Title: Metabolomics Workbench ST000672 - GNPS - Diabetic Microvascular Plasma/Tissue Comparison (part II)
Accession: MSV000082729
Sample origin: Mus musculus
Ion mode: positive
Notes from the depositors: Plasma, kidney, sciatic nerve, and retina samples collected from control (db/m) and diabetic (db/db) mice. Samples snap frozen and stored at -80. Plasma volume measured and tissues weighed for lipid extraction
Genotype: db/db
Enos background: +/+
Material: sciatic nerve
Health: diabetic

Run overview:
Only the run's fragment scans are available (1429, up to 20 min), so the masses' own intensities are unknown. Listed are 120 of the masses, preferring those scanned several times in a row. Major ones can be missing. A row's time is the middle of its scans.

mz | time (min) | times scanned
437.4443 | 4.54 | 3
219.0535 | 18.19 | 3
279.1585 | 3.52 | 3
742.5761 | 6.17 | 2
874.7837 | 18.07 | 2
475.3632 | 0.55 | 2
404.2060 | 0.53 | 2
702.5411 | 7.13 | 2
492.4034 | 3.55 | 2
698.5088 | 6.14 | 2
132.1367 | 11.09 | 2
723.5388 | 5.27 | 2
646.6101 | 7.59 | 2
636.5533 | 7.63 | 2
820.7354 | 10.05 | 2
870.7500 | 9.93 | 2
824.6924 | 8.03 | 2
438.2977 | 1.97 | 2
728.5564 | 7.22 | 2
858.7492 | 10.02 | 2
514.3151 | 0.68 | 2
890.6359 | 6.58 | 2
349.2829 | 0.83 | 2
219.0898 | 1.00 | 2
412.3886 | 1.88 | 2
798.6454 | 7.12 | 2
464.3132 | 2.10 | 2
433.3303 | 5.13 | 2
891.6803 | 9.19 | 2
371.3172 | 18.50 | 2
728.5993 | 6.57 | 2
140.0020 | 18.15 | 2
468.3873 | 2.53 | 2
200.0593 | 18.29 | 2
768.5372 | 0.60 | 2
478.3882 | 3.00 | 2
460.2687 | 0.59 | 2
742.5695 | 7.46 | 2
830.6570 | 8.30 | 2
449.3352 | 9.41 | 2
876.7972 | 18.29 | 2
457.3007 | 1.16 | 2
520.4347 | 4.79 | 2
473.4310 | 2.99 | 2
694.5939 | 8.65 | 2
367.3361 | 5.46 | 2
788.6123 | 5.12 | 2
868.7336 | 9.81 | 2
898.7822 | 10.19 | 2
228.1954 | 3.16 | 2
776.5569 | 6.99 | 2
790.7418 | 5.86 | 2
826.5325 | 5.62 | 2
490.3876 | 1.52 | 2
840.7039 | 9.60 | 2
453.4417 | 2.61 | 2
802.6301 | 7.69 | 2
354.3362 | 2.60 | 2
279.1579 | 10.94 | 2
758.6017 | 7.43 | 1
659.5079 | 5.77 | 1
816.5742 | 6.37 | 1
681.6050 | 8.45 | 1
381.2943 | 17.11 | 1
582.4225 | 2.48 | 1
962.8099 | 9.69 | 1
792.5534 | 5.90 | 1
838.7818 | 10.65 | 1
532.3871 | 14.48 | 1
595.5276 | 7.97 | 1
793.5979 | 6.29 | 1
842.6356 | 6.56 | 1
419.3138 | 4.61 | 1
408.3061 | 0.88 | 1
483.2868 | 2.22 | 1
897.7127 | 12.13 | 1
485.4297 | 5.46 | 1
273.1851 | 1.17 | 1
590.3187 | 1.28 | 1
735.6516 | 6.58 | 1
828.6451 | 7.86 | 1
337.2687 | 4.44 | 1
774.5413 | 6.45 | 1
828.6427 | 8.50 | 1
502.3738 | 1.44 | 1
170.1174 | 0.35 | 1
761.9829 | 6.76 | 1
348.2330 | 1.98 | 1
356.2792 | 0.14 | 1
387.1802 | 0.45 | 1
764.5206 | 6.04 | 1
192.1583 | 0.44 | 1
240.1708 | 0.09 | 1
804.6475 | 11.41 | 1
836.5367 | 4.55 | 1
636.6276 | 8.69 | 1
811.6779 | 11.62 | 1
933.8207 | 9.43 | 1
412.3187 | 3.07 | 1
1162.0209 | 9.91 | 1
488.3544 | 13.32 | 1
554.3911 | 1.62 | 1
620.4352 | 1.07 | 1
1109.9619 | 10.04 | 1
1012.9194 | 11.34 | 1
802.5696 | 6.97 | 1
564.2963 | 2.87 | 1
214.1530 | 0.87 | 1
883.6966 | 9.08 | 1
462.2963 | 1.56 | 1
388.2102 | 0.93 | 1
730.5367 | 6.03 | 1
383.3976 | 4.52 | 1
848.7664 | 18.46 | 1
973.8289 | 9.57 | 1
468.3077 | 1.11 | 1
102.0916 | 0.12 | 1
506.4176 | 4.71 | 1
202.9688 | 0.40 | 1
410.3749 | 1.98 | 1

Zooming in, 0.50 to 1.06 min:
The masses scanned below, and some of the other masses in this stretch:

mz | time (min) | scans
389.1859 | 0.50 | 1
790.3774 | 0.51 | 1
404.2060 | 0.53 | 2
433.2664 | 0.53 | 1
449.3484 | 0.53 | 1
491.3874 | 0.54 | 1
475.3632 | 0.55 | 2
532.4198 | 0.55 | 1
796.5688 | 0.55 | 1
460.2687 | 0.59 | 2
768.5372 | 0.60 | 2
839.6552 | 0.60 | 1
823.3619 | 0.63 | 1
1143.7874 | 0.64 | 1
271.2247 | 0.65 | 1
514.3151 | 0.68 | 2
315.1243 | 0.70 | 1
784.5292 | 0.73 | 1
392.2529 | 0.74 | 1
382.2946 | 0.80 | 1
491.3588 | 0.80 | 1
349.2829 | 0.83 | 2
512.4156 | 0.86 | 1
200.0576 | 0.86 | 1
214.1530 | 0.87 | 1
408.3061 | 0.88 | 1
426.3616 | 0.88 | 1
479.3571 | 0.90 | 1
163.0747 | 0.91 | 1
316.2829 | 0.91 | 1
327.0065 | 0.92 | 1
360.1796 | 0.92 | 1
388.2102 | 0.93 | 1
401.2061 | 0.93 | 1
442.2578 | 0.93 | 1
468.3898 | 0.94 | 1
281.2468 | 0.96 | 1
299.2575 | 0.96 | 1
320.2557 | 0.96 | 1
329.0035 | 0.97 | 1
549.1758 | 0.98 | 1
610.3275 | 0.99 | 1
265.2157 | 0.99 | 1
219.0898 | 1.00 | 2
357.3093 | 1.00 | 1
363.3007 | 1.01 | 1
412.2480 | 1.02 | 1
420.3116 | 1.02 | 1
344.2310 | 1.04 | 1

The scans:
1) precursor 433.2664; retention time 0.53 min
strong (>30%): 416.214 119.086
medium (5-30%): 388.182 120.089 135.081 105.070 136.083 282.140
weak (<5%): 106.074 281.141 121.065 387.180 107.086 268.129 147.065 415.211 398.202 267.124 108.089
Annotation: Small ions: 119.086 C9H11+, 105.070 C8H9+.

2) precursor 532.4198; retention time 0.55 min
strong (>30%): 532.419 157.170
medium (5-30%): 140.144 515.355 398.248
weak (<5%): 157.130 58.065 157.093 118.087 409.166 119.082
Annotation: Small ions: 157.170 C9H21N2+, 140.144 C9H18N+.

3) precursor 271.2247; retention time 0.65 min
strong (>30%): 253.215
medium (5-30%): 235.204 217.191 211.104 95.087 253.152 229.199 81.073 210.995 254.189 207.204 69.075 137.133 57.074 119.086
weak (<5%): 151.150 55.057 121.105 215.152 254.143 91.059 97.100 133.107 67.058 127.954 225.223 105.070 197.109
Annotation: Composition C16H31O3+; not identified further. This scan alone may not settle the call.
Peak assignments: 119.086 = C9H11+; 137.133 = C10H17+; 235.204 = C16H27O+ (loss of 2 H2O); 253.215 = C16H29O2+ (loss of H2O)

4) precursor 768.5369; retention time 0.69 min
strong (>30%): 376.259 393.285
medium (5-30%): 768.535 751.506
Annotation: Best ion formula, uncertain: C42H70N7O6+. Another ion of the same compound would help confirm this.
Peak assignments: 376.259 = C21H34N3O3+; 393.285 = C21H37N4O3+; 751.506 = C42H67N6O6+ (loss of NH3); 768.535 = C42H70N7O6+ (precursor)

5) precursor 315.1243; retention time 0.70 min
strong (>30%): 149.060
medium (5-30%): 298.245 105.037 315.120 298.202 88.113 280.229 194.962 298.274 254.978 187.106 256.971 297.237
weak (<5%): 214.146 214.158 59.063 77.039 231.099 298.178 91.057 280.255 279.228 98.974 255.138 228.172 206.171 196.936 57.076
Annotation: Candidate ion formulas, none certain: C17H20N2O2P+ 0.19. Small ions: 88.113 C5H14N+.

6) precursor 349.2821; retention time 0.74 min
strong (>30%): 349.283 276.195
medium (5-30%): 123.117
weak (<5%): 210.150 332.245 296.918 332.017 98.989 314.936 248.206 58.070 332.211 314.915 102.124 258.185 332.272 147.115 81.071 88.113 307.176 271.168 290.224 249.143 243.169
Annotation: Likely formula C21H36N2O2 ([M+H]+, ion C21H37N2O2+). This scan alone may not settle the call.
Chance of each structure for C21H36N2O2 [M+H]+: CCCCCCC=CC1CC(=O)N(C2CC(C)(C)NC(C)(C)C2)C1=O (17%); CC1(C)CC(NC(=O)CC23CC4CC(CC(O)(C4)C2)C3)CC(C)(C)N1 (in silico) (6%); none of these (77%)
Peak assignments: 123.117 = C9H15+; 210.150 = C12H20NO2+; 276.195 = C17H26NO2+ (loss of C4H11N); 349.283 = C21H37N2O2+ (precursor)

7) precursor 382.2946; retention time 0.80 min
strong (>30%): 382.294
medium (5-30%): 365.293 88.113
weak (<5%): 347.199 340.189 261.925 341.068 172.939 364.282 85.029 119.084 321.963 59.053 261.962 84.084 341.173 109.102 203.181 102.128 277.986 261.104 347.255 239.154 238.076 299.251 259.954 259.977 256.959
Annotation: Best ion formula, uncertain: C22H40NO4+.

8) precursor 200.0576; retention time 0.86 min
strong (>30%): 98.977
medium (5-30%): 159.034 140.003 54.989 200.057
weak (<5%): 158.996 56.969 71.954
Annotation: Probably not a sample metabolite as such: calcium adduct ion, CaC7H14NO3+.

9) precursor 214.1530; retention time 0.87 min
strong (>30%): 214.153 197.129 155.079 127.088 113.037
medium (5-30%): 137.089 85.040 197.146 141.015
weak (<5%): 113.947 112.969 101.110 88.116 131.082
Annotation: Best ion formula, uncertain: C10H20N3O2+. The call may need more than this one scan.

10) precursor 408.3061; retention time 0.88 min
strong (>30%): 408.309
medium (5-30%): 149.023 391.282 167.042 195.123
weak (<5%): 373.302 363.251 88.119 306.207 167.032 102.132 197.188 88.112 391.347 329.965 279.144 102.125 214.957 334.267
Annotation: Best ion formula, uncertain: C24H42NO4+. This scan alone may not settle the call.
Chance of each structure for C24H38O4 [M+NH4]+: 3a,7k-chenodeoxy-cholic-acid, CC(CCC(=O)O)C1CCC2C3C(=O)CC4CC(O)CCC4(C)C3CCC12C (8%); CC(CCC(=O)O)C1CCC2C3CC(=O)C4CC(O)CCC4(C)C3CCC12C (3%); none of these (89%)
Peak assignments: 149.023 = C8H5O3+; 306.207 = C18H28NO3+; 363.251 = C22H35O4+ (loss of C2H7N); 391.282 = C24H39O4+ (loss of NH3); 408.309 = C24H42NO4+ (precursor)

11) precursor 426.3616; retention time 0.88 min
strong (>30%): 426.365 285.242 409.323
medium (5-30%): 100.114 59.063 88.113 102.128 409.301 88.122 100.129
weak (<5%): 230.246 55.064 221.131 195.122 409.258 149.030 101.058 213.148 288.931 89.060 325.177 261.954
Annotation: Small ions: 102.128 C6H16N+, 88.113 C5H14N+.

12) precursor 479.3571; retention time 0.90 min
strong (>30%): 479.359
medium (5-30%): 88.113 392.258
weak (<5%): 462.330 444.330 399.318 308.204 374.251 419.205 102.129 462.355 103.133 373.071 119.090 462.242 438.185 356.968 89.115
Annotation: Losses from the precursor: NH3 to 462.330. Small ions: 102.129 C6H16N+, 88.113 C5H14N+.

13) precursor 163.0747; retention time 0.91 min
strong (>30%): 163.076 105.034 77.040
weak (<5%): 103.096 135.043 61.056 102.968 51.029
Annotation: Best ion formula, uncertain: C10H11O2+. May be an in-source fragment.
Peak assignments: 105.034 = C7H5O+ (loss of C3H6O); 135.043 = C8H7O2+ (loss of C2H4); 163.076 = C10H11O2+ (precursor)

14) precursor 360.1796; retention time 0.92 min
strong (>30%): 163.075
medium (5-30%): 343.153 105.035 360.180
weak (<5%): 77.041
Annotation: Tentatively Di(propylene glycol) dibenzoate, CC(COCC(C)OC(=O)c1ccccc1)OC(=O)c1ccccc1 or a related isomer (C20H22O5, [M+NH4]+).
Chance of each structure for C20H22O5 [M+NH4]+: Di(propylene glycol) dibenzoate, CC(COCC(C)OC(=O)c1ccccc1)OC(=O)c1ccccc1 (40%); 3-(3-benzoyloxypropoxy)propyl benzoate, O=C(OCCCOCCCOC(=O)c1ccccc1)c1ccccc1 (8%); 2-(2-benzoyloxypropoxy)propyl benzoate, CC(COC(=O)c1ccccc1)OCC(C)OC(=O)c1ccccc1 (4%); 2-(1-benzoyloxypropan-2-yloxy)propyl benzoate, CC(COC(=O)c1ccccc1)OC(C)COC(=O)c1ccccc1 (3%); none of these (45%)
Peak assignments: 163.075 = C10H11O2+; 343.153 = C20H23O5+ (loss of NH3); 360.180 = C20H26NO5+ (precursor)

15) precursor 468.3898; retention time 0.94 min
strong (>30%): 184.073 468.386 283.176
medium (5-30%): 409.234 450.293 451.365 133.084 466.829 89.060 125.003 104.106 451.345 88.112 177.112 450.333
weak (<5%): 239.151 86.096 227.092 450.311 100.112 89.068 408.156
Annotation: Losses from the precursor: NH3 to 451.365. Small ions: 104.106 C5H14NO+, 89.060 C4H9O2+, 88.112 C5H14N+.

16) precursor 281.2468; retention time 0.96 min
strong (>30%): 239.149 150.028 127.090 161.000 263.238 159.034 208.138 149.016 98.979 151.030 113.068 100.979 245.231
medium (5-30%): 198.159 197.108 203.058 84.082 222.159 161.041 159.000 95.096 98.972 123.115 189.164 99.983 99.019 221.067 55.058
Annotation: Losses from the precursor: H2O to 263.238.

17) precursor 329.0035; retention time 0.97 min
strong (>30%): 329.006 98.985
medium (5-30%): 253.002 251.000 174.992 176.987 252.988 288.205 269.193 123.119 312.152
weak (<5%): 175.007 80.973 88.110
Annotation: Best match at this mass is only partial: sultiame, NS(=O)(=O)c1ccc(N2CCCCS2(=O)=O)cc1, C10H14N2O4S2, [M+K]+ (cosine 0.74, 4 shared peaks). Candidate ion formulas, none certain: C6H11N4O8P2+ 0.13.

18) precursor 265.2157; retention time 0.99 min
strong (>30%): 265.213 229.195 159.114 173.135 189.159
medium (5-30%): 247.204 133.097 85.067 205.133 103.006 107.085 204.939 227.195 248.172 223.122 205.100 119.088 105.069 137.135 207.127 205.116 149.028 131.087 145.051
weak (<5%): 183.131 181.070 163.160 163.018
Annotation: Losses from the precursor: 2 H2O to 229.195. Small ions: 107.085 C8H11+.

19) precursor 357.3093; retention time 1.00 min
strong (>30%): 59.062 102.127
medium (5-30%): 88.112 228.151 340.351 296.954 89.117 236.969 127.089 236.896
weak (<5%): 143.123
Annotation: Small ions: 102.127 C6H16N+, 88.112 C5H14N+.

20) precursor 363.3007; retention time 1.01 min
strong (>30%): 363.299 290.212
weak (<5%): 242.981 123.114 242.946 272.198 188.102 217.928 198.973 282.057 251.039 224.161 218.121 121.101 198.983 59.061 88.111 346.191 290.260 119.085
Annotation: Composition C22H39N2O2+; not identified further. This scan alone may not settle the call.
Chance of each structure for C22H38N2O2 [M+H]+: CCOC(=O)C(CCN(CC)CC)(CCN(CC)CC)c1ccccc1 (10%); none of these (90%)
Peak assignments: 290.212 = C18H28NO2+ (loss of C4H11N); 363.299 = C22H39N2O2+ (precursor)

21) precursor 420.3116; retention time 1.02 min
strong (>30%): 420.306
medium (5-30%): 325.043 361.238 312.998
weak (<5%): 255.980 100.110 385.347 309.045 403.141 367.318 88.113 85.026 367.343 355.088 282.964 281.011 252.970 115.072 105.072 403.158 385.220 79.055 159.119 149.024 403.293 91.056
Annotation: Losses from the precursor: C3H9N to 361.238. Small ions: 88.113 C5H14N+, 79.055 C6H7+.

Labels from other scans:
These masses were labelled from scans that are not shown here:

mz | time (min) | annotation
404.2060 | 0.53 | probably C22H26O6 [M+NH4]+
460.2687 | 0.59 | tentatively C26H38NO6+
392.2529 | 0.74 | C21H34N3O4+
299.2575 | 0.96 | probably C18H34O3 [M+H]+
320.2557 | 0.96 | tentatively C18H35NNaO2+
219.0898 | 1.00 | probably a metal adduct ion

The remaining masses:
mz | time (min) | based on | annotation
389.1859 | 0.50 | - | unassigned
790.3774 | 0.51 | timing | probably [2M+NH4]+ of the molecule that gives 404.2060 (C22H26O6)
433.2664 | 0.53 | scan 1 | unassigned
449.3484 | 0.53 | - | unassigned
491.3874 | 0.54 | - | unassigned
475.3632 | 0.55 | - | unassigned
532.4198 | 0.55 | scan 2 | unassigned
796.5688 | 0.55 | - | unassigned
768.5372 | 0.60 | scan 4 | tentatively C42H70N7O6+
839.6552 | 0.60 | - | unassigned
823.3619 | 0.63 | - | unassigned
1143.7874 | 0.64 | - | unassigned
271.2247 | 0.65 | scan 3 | probably C16H31O3+
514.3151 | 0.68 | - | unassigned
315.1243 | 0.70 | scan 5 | unassigned
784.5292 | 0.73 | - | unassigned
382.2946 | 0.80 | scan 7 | tentatively C22H40NO4+
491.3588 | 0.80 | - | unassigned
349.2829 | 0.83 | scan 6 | probably C21H36N2O2 [M+H]+
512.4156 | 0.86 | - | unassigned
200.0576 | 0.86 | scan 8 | probably a calcium adduct ion
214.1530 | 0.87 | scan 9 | tentatively C10H20N3O2+
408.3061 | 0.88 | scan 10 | tentatively C24H42NO4+
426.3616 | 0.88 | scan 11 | unassigned
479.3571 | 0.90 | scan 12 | unassigned
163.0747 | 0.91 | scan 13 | tentatively C10H11O2+
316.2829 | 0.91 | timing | probably [M+NH4]+ of the molecule that gives 299.2575 (C18H34O3)
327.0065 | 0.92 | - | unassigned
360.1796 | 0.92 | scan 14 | tentatively Di(propylene glycol) dibenzoate or an isomer, C20H22O5 [M+NH4]+, usually a lab contaminant
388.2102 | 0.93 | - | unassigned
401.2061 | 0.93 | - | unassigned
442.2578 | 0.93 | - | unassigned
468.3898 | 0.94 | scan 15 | unassigned
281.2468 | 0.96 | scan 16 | unassigned
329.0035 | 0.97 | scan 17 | unassigned
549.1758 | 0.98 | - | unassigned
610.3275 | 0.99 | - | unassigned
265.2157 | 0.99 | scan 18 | unassigned
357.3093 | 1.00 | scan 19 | unassigned
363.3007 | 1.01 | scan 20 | probably C22H39N2O2+
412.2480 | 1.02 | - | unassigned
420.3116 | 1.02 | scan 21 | unassigned
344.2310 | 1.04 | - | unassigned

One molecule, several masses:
- At 0.53 min, 2 masses probably come from one molecule, C22H26O6: 404.2060 [M+NH4]+ and 790.3774 [2M+NH4]+.
- At 0.96 min, 2 masses probably come from one molecule, C18H34O3: 299.2575 [M+H]+ and 316.2829 [M+NH4]+.